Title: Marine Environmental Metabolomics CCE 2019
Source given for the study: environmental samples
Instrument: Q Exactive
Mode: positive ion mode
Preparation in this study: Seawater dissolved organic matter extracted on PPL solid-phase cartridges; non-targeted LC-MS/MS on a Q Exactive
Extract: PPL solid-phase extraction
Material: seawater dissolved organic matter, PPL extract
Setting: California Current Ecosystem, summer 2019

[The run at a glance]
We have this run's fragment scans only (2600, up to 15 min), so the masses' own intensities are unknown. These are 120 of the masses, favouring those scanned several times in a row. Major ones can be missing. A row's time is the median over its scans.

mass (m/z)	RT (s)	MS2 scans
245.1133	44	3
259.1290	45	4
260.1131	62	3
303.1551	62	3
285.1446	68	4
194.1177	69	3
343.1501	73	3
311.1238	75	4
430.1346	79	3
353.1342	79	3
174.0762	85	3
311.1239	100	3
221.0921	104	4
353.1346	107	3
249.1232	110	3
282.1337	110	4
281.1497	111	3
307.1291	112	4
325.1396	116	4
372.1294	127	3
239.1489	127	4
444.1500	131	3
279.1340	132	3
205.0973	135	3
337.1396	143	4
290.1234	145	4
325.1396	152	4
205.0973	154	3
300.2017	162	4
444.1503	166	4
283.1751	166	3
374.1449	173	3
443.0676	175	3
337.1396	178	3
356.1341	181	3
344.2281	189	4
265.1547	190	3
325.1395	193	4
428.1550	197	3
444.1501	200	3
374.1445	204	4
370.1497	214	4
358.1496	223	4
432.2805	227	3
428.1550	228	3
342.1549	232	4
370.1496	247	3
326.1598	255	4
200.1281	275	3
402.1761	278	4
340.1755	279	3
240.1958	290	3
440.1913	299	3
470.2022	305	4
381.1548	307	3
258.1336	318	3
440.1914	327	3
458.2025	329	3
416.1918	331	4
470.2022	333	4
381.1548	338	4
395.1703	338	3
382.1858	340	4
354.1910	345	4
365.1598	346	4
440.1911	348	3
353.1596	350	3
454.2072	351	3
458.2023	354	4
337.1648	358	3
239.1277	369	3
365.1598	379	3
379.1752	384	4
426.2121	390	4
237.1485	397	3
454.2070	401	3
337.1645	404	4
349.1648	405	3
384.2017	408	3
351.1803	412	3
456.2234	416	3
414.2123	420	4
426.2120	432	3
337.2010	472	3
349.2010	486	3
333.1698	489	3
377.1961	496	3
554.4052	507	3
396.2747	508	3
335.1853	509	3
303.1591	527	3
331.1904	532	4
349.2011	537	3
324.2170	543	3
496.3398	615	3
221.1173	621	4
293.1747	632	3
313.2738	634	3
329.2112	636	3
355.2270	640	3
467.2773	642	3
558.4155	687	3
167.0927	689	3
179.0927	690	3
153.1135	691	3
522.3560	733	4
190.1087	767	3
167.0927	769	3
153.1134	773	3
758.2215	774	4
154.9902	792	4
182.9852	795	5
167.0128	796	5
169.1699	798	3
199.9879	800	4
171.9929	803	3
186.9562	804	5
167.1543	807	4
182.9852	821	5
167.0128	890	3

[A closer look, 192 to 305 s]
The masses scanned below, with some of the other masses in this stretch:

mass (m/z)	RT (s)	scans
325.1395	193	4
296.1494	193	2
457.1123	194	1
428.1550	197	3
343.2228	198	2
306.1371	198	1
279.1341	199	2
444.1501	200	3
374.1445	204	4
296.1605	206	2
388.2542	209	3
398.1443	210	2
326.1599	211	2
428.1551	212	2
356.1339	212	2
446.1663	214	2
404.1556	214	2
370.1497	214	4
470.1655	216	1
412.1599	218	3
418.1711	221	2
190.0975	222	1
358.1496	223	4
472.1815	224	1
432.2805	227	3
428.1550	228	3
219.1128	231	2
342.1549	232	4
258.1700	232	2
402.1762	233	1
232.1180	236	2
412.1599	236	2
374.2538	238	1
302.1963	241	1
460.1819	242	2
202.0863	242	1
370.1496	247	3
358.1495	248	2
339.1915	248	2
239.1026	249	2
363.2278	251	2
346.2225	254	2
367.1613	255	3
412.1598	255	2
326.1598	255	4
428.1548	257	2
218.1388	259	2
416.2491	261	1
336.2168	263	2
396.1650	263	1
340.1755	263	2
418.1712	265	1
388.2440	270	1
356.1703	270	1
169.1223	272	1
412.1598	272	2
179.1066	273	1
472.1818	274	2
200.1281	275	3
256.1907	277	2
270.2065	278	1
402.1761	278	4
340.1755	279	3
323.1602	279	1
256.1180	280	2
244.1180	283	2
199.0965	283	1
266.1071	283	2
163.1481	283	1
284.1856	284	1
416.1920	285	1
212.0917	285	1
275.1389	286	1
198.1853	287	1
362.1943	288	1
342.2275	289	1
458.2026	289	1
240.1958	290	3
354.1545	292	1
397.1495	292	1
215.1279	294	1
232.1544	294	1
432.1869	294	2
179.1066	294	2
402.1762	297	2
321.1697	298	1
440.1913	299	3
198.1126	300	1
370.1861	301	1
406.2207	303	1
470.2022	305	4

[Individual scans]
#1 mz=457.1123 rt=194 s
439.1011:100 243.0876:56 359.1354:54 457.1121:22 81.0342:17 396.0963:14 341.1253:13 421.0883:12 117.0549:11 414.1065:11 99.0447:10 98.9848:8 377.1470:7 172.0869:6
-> Tentative: flavin mononucleotide (C17H21N4O9P, [M+H]+), Cc1cc2nc3c(=O)[nH]c(=O)nc-3n(CC(O)C(O)C(O)COP(=O)(O)O)c2cc1C, or a close isomer. Belongs to Nucleosides, nucleotides, and analogues > Flavin nucleotides.
Fragment ions: 81.0342 C5H5O+; 99.0447 C5H7O2+; 117.0549 C5H9O3+; 172.0869 C10H10N3+; 359.1354 C17H19N4O5+; 377.1470 C17H21N4O6+; 396.0963 C16H19N3O7P+; 414.1065 C16H21N3O8P+; 439.1011 C17H20N4O8P+; 457.1121 C17H22N4O9P+ (precursor)

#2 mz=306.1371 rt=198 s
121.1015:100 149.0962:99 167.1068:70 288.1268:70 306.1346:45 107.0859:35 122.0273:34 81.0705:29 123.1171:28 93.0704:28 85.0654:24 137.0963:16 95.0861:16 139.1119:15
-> C13H24NO5S+; most likely C13H23NO5S as [M+H]+. No structure assigned. (p = 0.79).
Fragment ions: 81.0705 C6H9+; 85.0654 C5H9O+; 93.0704 C7H9+; 95.0861 C7H11+; 107.0859 C8H11+; 122.0273 C3H8NO2S+; 123.1171 C9H15+; 137.0963 C9H13O+; 139.1119 C9H15O+; 149.0962 C10H13O+; 167.1068 C10H15O2+; 288.1268 C13H22NO4S+; 306.1346 C13H24NO5S+ (precursor)

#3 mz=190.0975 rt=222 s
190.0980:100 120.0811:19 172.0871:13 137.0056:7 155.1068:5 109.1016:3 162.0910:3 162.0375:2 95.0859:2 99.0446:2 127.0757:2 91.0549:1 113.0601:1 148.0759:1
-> Ion formula C10H12N3O+; adduct and structure open. (p = 0.99).
Fragment ions: 91.0549 C7H7+; 95.0859 C7H11+; 120.0811 C8H10N+; 148.0759 C9H10NO+; 172.0871 C10H10N3+; 190.0980 C10H12N3O+ (precursor)

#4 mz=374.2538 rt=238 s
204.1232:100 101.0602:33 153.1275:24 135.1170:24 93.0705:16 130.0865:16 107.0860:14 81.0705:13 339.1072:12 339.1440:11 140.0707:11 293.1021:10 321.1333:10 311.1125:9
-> Tentative composition C19H36NO6+. (p = 0.57).
Fragment ions: 81.0705 C6H9+; 93.0705 C7H9+; 101.0602 C5H9O2+; 107.0860 C8H11+; 130.0865 C6H12NO2+; 135.1170 C10H15+; 140.0707 C7H10NO2+; 153.1275 C10H17O+; 204.1232 C9H18NO4+

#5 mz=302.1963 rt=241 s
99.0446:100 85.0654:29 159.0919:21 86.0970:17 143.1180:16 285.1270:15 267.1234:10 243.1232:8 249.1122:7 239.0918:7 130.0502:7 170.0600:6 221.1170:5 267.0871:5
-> C15H28NO5+; most likely C15H27NO5 as [M+H]+. No structure assigned. (p = 0.81).
Fragment ions: 85.0654 C5H9O+; 86.0970 C5H12N+; 99.0446 C5H7O2+; 130.0502 C5H8NO3+; 221.1170 C13H17O3+; 243.1232 C12H19O5+

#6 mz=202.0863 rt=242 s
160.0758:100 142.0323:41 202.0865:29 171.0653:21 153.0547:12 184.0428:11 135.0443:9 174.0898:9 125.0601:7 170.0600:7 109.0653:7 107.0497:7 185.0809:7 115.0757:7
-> Ion formula C12H12NO2+; adduct and structure open. (p = 0.99).
Fragment ions: 107.0497 C7H7O+; 109.0653 C7H9O+; 125.0601 C7H9O2+; 135.0443 C8H7O2+; 160.0758 C10H10NO+; 170.0600 C11H8NO+; 202.0865 C12H12NO2+ (precursor)

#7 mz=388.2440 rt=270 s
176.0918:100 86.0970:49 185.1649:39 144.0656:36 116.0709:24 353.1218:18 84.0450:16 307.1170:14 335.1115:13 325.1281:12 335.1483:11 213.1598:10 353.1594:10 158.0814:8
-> C18H34N3O6+; most likely C18H33N3O6 as [M+H]+. No structure assigned. (p = 0.99).
Fragment ions: 84.0450 C4H6NO+; 86.0970 C5H12N+; 116.0709 C5H10NO2+; 144.0656 C6H10NO3+; 158.0814 C7H12NO3+; 176.0918 C7H14NO4+; 185.1649 C10H21N2O+; 213.1598 C11H21N2O2+

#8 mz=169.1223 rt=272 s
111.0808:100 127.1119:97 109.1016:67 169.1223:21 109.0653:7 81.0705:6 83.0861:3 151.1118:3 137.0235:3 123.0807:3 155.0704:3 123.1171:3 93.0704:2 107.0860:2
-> Ion formula C10H17O2+; adduct and structure open. (p = 1.00).
Fragment ions: 81.0705 C6H9+; 109.0653 C7H9O+; 109.1016 C8H13+; 111.0808 C7H11O+; 127.1119 C8H15O+; 169.1223 C10H17O2+ (precursor)

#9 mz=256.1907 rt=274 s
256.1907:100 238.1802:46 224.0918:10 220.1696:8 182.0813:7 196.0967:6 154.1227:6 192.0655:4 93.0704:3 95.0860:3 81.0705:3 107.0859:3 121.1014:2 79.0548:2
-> C14H26NO3+; most likely C14H25NO3 as [M+H]+. No structure assigned. (p = 0.71).
Fragment ions: 81.0705 C6H9+; 93.0704 C7H9+; 95.0860 C7H11+; 107.0859 C8H11+; 154.1227 C9H16NO+; 220.1696 C14H22NO+; 238.1802 C14H24NO2+; 256.1907 C14H26NO3+ (precursor)

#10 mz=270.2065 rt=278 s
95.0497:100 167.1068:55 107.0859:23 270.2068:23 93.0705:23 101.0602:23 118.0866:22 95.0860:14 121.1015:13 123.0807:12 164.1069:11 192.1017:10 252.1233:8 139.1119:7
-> Ion formula C15H28NO3+; adduct and structure open. (p = 1.00).
Fragment ions: 93.0705 C7H9+; 95.0497 C6H7O+; 95.0860 C7H11+; 101.0602 C5H9O2+; 107.0859 C8H11+; 123.0807 C8H11O+; 139.1119 C9H15O+; 167.1068 C10H15O2+; 270.2068 C15H28NO3+ (precursor)

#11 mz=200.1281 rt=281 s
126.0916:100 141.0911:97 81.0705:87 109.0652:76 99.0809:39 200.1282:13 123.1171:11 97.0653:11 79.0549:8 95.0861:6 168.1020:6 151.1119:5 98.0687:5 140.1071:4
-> Ion formula C10H18NO3+; adduct and structure open. (p = 1.00).
Fragment ions: 79.0549 C6H7+; 81.0705 C6H9+; 95.0861 C7H11+; 97.0653 C6H9O+; 99.0809 C6H11O+; 109.0652 C7H9O+; 123.1171 C9H15+; 126.0916 C7H12NO+; 140.1071 C8H14NO+; 141.0911 C8H13O2+; 168.1020 C9H14NO2+; 200.1282 C10H18NO3+ (precursor)

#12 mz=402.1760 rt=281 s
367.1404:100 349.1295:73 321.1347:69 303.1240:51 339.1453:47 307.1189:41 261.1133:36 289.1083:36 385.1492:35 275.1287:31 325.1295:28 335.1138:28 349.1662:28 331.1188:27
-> C18H28NO9+; most likely C18H24O9 as [M+NH4]+. No structure assigned. (p = 0.97).
Fragment ions: 261.1133 C15H17O4+; 275.1287 C16H19O4+; 289.1083 C16H17O5+; 303.1240 C17H19O5+; 307.1189 C16H19O6+; 321.1347 C17H21O6+; 325.1295 C16H21O7+; 331.1188 C18H19O6+; 335.1138 C17H19O7+; 339.1453 C17H23O7+; 349.1295 C18H21O7+; 367.1404 C18H23O8+; 385.1492 C18H25O9+

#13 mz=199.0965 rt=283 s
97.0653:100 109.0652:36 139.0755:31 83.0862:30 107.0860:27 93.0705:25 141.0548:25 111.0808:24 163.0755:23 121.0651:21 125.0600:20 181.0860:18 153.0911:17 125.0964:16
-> C10H15O4+; most likely C10H14O4 as [M+H]+. No structure assigned. (p = 0.96).
Fragment ions: 83.0862 C6H11+; 93.0705 C7H9+; 97.0653 C6H9O+; 107.0860 C8H11+; 109.0652 C7H9O+; 111.0808 C7H11O+; 121.0651 C8H9O+; 125.0600 C7H9O2+; 125.0964 C8H13O+; 139.0755 C8H11O2+; 141.0548 C7H9O3+; 153.0911 C9H13O2+; 163.0755 C10H11O2+; 181.0860 C10H13O3+

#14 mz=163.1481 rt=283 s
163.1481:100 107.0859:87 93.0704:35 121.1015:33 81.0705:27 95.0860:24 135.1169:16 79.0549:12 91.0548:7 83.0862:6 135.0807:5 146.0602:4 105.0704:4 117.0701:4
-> Ion formula C12H19+; adduct and structure open. (p = 1.00).
Fragment ions: 79.0549 C6H7+; 81.0705 C6H9+; 83.0862 C6H11+; 91.0548 C7H7+; 93.0704 C7H9+; 95.0860 C7H11+; 105.0704 C8H9+; 107.0859 C8H11+; 135.1169 C10H15+; 163.1481 C12H19+ (precursor)

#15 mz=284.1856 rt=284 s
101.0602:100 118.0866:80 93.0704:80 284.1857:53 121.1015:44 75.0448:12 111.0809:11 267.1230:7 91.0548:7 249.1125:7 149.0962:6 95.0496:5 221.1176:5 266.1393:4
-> Ion formula C15H26NO4+; adduct and structure open. (p = 0.99).
Fragment ions: 75.0448 C3H7O2+; 91.0548 C7H7+; 93.0704 C7H9+; 95.0496 C6H7O+; 101.0602 C5H9O2+; 111.0809 C7H11O+; 149.0962 C10H13O+; 221.1176 C13H17O3+; 284.1857 C15H26NO4+ (precursor)

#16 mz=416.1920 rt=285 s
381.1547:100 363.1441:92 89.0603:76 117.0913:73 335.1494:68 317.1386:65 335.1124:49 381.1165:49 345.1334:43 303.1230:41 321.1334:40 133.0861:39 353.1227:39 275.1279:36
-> C19H30NO9+; most likely C19H26O9 as [M+NH4]+. No structure assigned. (p = 0.98).
Fragment ions: 89.0603 C4H9O2+; 117.0913 C6H13O2+; 275.1279 C16H19O4+; 303.1230 C17H19O5+; 317.1386 C18H21O5+; 321.1334 C17H21O6+; 335.1124 C17H19O7+; 335.1494 C18H23O6+; 345.1334 C19H21O6+; 363.1441 C19H23O7+; 381.1547 C19H25O8+

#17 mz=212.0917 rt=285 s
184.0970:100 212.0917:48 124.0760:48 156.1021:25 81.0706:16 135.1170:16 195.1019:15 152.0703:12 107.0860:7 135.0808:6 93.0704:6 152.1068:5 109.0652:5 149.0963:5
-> Ion formula C10H14NO4+; adduct and structure open. (p = 0.99).
Fragment ions: 81.0706 C6H9+; 93.0704 C7H9+; 107.0860 C8H11+; 109.0652 C7H9O+; 124.0760 C7H10NO+; 135.0808 C9H11O+; 152.0703 C8H10NO2+; 156.1021 C8H14NO2+; 184.0970 C9H14NO3+; 212.0917 C10H14NO4+ (precursor)

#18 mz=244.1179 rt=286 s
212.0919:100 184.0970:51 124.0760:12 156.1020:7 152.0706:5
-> Ion formula C11H18NO5+; adduct and structure open. (p = 1.00). Likely class: Carboxylic acids and derivatives.
Fragment ions: 124.0760 C7H10NO+; 152.0706 C8H10NO2+; 156.1020 C8H14NO2+; 184.0970 C9H14NO3+; 212.0919 C10H14NO4+

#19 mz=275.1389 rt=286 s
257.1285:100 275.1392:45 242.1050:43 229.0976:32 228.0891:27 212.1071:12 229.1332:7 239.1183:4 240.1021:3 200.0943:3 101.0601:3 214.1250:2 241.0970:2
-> C15H19N2O3+; most likely C15H18N2O3 as [M+H]+. No structure assigned. (p = 0.94).
Fragment ions: 212.1071 C14H14NO+; 228.0891 C13H12N2O2+•; 229.0976 C13H13N2O2+; 229.1332 C14H17N2O+; 239.1183 C15H15N2O+; 242.1050 C14H14N2O2+•; 257.1285 C15H17N2O2+; 275.1392 C15H19N2O3+ (precursor)

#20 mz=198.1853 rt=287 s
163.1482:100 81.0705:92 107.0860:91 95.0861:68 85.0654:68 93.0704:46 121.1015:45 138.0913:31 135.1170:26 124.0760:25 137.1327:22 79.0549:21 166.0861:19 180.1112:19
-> Ion formula C12H24NO+; adduct and structure open. (p = 1.00).
Fragment ions: 79.0549 C6H7+; 81.0705 C6H9+; 85.0654 C5H9O+; 93.0704 C7H9+; 95.0861 C7H11+; 107.0860 C8H11+; 135.1170 C10H15+; 137.1327 C10H17+; 163.1482 C12H19+

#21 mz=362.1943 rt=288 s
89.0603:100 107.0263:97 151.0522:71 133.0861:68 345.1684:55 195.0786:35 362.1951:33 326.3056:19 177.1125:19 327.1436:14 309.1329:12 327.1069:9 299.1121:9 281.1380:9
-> C14H33ClNO7+; most likely C14H29ClO7 as [M+NH4]+. No structure assigned. (p = 0.90).
Fragment ions: 89.0603 C4H9O2+; 107.0263 C4H8ClO+; 151.0522 C6H12ClO2+; 177.1125 C8H17O4+; 195.0786 C8H16ClO3+; 345.1684 C14H30ClO7+; 362.1951 C14H33ClNO7+ (precursor)
Possible structures for C14H29ClO7 [M+NH4]+ (probability): OCCOCCOCCOCCOCCOCCOCCCl 0.43; something else 0.57

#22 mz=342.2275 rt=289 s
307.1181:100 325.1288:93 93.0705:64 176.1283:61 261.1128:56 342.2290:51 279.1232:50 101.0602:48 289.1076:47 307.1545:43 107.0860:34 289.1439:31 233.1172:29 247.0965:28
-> Tentative composition C18H32NO5+. This spectrum alone may not be enough to confirm it. Much of the strong signal is not assigned to this ion.

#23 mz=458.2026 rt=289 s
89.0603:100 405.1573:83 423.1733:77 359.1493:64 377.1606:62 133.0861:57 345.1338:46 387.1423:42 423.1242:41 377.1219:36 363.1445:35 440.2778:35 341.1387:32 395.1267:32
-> Ion formula C21H32NO10+; adduct and structure open. (p = 0.99).
Fragment ions: 89.0603 C4H9O2+; 341.1387 C20H21O5+; 345.1338 C19H21O6+; 359.1493 C20H23O6+; 363.1445 C19H23O7+; 377.1606 C20H25O7+

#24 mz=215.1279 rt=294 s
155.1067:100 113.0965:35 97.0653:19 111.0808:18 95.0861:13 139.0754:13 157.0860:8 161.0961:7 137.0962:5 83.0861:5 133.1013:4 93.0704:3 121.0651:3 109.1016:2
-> Tentatively 8,10-dioxoundecanoic acid, CC(=O)CC(=O)CCCCCCC(=O)O (C11H18O4, [M+H]+). (p = 0.60). Likely class: Keto acids and derivatives.
Fragment ions: 83.0861 C6H11+; 95.0861 C7H11+; 97.0653 C6H9O+; 111.0808 C7H11O+; 113.0965 C7H13O+; 137.0962 C9H13O+; 139.0754 C8H11O2+; 155.1067 C9H15O2+; 157.0860 C8H13O3+; 161.0961 C11H13O+
Possible structures for C11H18O4 [M+H]+ (probability): 8,10-dioxoundecanoic acid, CC(=O)CC(=O)CCCCCCC(=O)O 0.60; 6,8-dioxononyl acetate, CC(=O)CC(=O)CCCCCOC(C)=O 0.03; something else 0.37

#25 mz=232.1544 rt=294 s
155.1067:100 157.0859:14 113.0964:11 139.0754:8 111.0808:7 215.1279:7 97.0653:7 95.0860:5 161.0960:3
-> Appears at about the same time as scan 24, and the two masses fit one molecule, C11H18O4, as [M+H]+ there and [M+NH4]+ here. So this ion is probably C11H22NO4+.
Fragment ions: 95.0860 C7H11+; 97.0653 C6H9O+; 111.0808 C7H11O+; 113.0964 C7H13O+; 139.0754 C8H11O2+; 155.1067 C9H15O2+; 157.0859 C8H13O3+; 215.1279 C11H19O4+

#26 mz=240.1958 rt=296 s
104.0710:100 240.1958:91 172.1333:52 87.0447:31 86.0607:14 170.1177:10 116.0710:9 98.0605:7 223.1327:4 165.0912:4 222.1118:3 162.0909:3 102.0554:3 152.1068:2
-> C14H26NO2+; most likely C14H25NO2 as [M+H]+. No structure assigned. (p = 0.93).
Fragment ions: 86.0607 C4H8NO+; 87.0447 C4H7O2+; 98.0605 C5H8NO+; 104.0710 C4H10NO2+; 116.0710 C5H10NO2+; 170.1177 C9H16NO2+; 172.1333 C9H18NO2+; 240.1958 C14H26NO2+ (precursor)
Possible structures for C14H25NO2 [M+H]+ (probability): CC(C)=CCN(CC=C(C)C)CCCC(=O)O (in silico) 0.11; something else 0.89

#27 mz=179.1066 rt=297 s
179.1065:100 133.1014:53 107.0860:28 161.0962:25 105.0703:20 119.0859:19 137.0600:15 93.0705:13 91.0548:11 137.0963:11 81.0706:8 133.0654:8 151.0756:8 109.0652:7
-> Ion formula C11H15O2+; adduct and structure open. (p = 1.00).
Fragment ions: 81.0706 C6H9+; 91.0548 C7H7+; 93.0705 C7H9+; 105.0703 C8H9+; 107.0860 C8H11+; 109.0652 C7H9O+; 119.0859 C9H11+; 133.0654 C9H9O+; 137.0600 C8H9O2+; 137.0963 C9H13O+; 151.0756 C9H11O2+; 161.0962 C11H13O+; 179.1065 C11H15O2+ (precursor)

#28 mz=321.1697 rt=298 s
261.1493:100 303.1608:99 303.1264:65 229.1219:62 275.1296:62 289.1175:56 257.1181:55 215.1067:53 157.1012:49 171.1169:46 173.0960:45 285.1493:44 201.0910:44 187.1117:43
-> Ion formula C18H25O5+; adduct and structure open. (p = 1.00).
Fragment ions: 157.1012 C12H13+; 171.1169 C13H15+; 173.0960 C12H13O+; 187.1117 C13H15O+; 201.0910 C13H13O2+; 215.1067 C14H15O2+; 229.1219 C15H17O2+; 257.1181 C16H17O3+; 261.1493 C16H21O3+; 285.1493 C18H21O3+

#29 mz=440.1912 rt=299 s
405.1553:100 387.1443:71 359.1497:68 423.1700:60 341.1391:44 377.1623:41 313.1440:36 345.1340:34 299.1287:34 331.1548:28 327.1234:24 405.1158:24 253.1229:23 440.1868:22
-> C21H30NO9+; most likely C21H26O9 as [M+NH4]+. No structure assigned. (p = 0.95).
Fragment ions: 299.1287 C18H19O4+; 313.1440 C19H21O4+; 327.1234 C19H19O5+; 331.1548 C19H23O5+; 341.1391 C20H21O5+; 345.1340 C19H21O6+; 359.1497 C20H23O6+; 387.1443 C21H23O7+; 405.1553 C21H25O8+

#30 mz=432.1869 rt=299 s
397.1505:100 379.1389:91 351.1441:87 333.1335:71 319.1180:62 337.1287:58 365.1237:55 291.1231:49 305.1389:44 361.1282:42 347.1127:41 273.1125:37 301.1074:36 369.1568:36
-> C19H30NO10+; most likely C19H26O10 as [M+NH4]+. No structure assigned. (p = 0.93).
Fragment ions: 273.1125 C16H17O4+; 291.1231 C16H19O5+; 301.1074 C17H17O5+; 305.1389 C17H21O5+; 319.1180 C17H19O6+; 333.1335 C18H21O6+; 337.1287 C17H21O7+; 347.1127 C18H19O7+; 351.1441 C18H23O7+; 361.1282 C19H21O7+; 365.1237 C18H21O8+; 379.1389 C19H23O8+; 397.1505 C19H25O9+

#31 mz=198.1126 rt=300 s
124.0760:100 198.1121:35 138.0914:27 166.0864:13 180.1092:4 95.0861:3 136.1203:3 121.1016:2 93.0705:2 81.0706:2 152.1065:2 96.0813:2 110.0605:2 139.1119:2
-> C10H16NO3+; most likely C10H15NO3 as [M+H]+. No structure assigned. (p = 0.73).
Fragment ions: 124.0760 C7H10NO+; 138.0914 C8H12NO+; 166.0864 C9H12NO2+; 198.1121 C10H16NO3+ (precursor)

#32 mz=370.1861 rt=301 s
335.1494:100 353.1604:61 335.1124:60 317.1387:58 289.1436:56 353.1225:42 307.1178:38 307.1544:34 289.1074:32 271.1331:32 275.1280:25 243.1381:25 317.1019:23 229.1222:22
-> C18H28NO7+; most likely C18H24O7 as [M+NH4]+. No structure assigned. (p = 0.99).
Fragment ions: 229.1222 C15H17O2+; 243.1381 C16H19O2+; 271.1331 C17H19O3+; 275.1280 C16H19O4+; 289.1074 C16H17O5+; 289.1436 C17H21O4+; 307.1178 C16H19O6+; 307.1544 C17H23O5+; 317.1387 C18H21O5+; 335.1494 C18H23O6+; 353.1604 C18H25O7+

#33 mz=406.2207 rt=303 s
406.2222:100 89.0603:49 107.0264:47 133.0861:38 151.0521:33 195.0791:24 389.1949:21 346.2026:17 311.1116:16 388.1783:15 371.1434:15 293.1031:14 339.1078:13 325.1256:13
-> C16H37ClNO8+; most likely C16H33ClO8 as [M+NH4]+. No structure assigned. (p = 0.93). Likely class: Organooxygen compounds.
Fragment ions: 89.0603 C4H9O2+; 107.0264 C4H8ClO+; 151.0521 C6H12ClO2+; 195.0791 C8H16ClO3+; 389.1949 C16H34ClO8+; 406.2222 C16H37ClNO8+ (precursor)
Possible structures for C16H33ClO8 [M+NH4]+ (probability): OCCOCCOCCOCCOCCOCCOCCOCCCl 0.47; something else 0.53

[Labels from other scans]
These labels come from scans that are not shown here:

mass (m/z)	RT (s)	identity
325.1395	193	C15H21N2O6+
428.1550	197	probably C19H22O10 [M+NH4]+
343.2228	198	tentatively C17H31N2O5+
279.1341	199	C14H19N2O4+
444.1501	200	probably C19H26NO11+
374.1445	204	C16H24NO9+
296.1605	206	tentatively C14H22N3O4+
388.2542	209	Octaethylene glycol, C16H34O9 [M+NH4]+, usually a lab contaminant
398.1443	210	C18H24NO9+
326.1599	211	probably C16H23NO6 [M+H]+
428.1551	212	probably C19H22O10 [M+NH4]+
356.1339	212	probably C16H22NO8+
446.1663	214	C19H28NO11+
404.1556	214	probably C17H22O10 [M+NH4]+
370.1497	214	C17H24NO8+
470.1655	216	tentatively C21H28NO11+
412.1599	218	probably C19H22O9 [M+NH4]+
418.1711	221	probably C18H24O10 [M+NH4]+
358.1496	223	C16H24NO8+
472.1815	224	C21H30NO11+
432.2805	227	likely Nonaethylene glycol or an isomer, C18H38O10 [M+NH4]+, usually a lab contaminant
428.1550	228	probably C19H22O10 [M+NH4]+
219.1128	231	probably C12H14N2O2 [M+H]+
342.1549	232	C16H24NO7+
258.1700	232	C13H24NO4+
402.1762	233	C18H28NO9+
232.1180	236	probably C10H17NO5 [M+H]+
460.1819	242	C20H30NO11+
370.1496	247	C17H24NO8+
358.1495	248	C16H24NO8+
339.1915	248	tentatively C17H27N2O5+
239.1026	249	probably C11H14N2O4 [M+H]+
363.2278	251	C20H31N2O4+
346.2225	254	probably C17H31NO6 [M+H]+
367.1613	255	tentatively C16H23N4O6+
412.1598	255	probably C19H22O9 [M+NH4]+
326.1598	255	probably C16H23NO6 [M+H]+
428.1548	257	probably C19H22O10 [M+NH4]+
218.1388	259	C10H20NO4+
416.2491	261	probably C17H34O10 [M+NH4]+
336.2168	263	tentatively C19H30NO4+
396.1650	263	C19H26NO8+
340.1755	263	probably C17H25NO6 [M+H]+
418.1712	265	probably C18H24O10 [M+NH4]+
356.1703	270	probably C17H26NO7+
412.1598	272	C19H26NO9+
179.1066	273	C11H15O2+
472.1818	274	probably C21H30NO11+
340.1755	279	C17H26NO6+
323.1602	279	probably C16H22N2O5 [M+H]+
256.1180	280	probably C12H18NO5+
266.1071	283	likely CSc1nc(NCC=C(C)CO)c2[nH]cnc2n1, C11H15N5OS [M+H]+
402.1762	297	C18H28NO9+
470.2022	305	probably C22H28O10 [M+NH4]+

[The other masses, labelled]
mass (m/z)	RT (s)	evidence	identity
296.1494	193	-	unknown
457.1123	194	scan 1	tentatively flavin mononucleotide or an isomer, C17H21N4O9P [M+H]+
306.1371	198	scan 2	probably C13H23NO5S [M+H]+
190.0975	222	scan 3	C10H12N3O+
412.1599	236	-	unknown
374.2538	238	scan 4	tentatively C19H36NO6+
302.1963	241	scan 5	probably C15H27NO5 [M+H]+
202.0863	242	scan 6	C12H12NO2+
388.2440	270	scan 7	probably C18H33N3O6 [M+H]+
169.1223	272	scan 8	C10H17O2+
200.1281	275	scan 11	C10H18NO3+
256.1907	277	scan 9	probably C14H25NO3 [M+H]+
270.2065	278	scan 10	C15H28NO3+
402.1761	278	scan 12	probably C18H24O9 [M+NH4]+
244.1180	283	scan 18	C11H18NO5+
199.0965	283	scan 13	probably C10H14O4 [M+H]+
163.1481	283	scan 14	C12H19+
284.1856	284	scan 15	C15H26NO4+
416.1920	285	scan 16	probably C19H26O9 [M+NH4]+
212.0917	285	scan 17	C10H14NO4+
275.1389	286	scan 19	probably C15H18N2O3 [M+H]+
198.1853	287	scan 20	C12H24NO+
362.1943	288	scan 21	probably C14H29ClO7 [M+NH4]+
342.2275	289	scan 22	tentatively C18H32NO5+ (the spectrum may be mixed)
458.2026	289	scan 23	C21H32NO10+
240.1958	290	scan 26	probably C14H25NO2 [M+H]+
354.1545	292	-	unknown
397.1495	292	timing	probably [M+H-H2O]+ of the molecule that gives 432.1869 (C19H26O10)
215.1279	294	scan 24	tentatively 8,10-dioxoundecanoic acid, C11H18O4 [M+H]+
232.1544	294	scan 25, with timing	probably [M+NH4]+ of the molecule that gives 215.1279 (tentatively 8,10-dioxoundecanoic acid)
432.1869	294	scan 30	probably C19H26O10 [M+NH4]+
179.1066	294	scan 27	C11H15O2+
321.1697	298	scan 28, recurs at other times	C18H25O5+ (perhaps background, or a peak's tail)
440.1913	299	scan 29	probably C21H26O9 [M+NH4]+
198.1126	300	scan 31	probably C10H15NO3 [M+H]+
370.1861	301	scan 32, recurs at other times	probably C18H24O7 [M+NH4]+ (perhaps background, or a peak's tail)
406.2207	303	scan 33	probably C16H33ClO8 [M+NH4]+

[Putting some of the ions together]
- At 294 s, 2 masses probably come from one molecule, tentatively 8,10-dioxoundecanoic acid (C11H18O4): 215.1279 [M+H]+ and 232.1544 [M+NH4]+.
- At 294 s, 2 masses probably come from one molecule, C19H26O10: 432.1869 [M+NH4]+ and 397.1495 [M+H-H2O]+.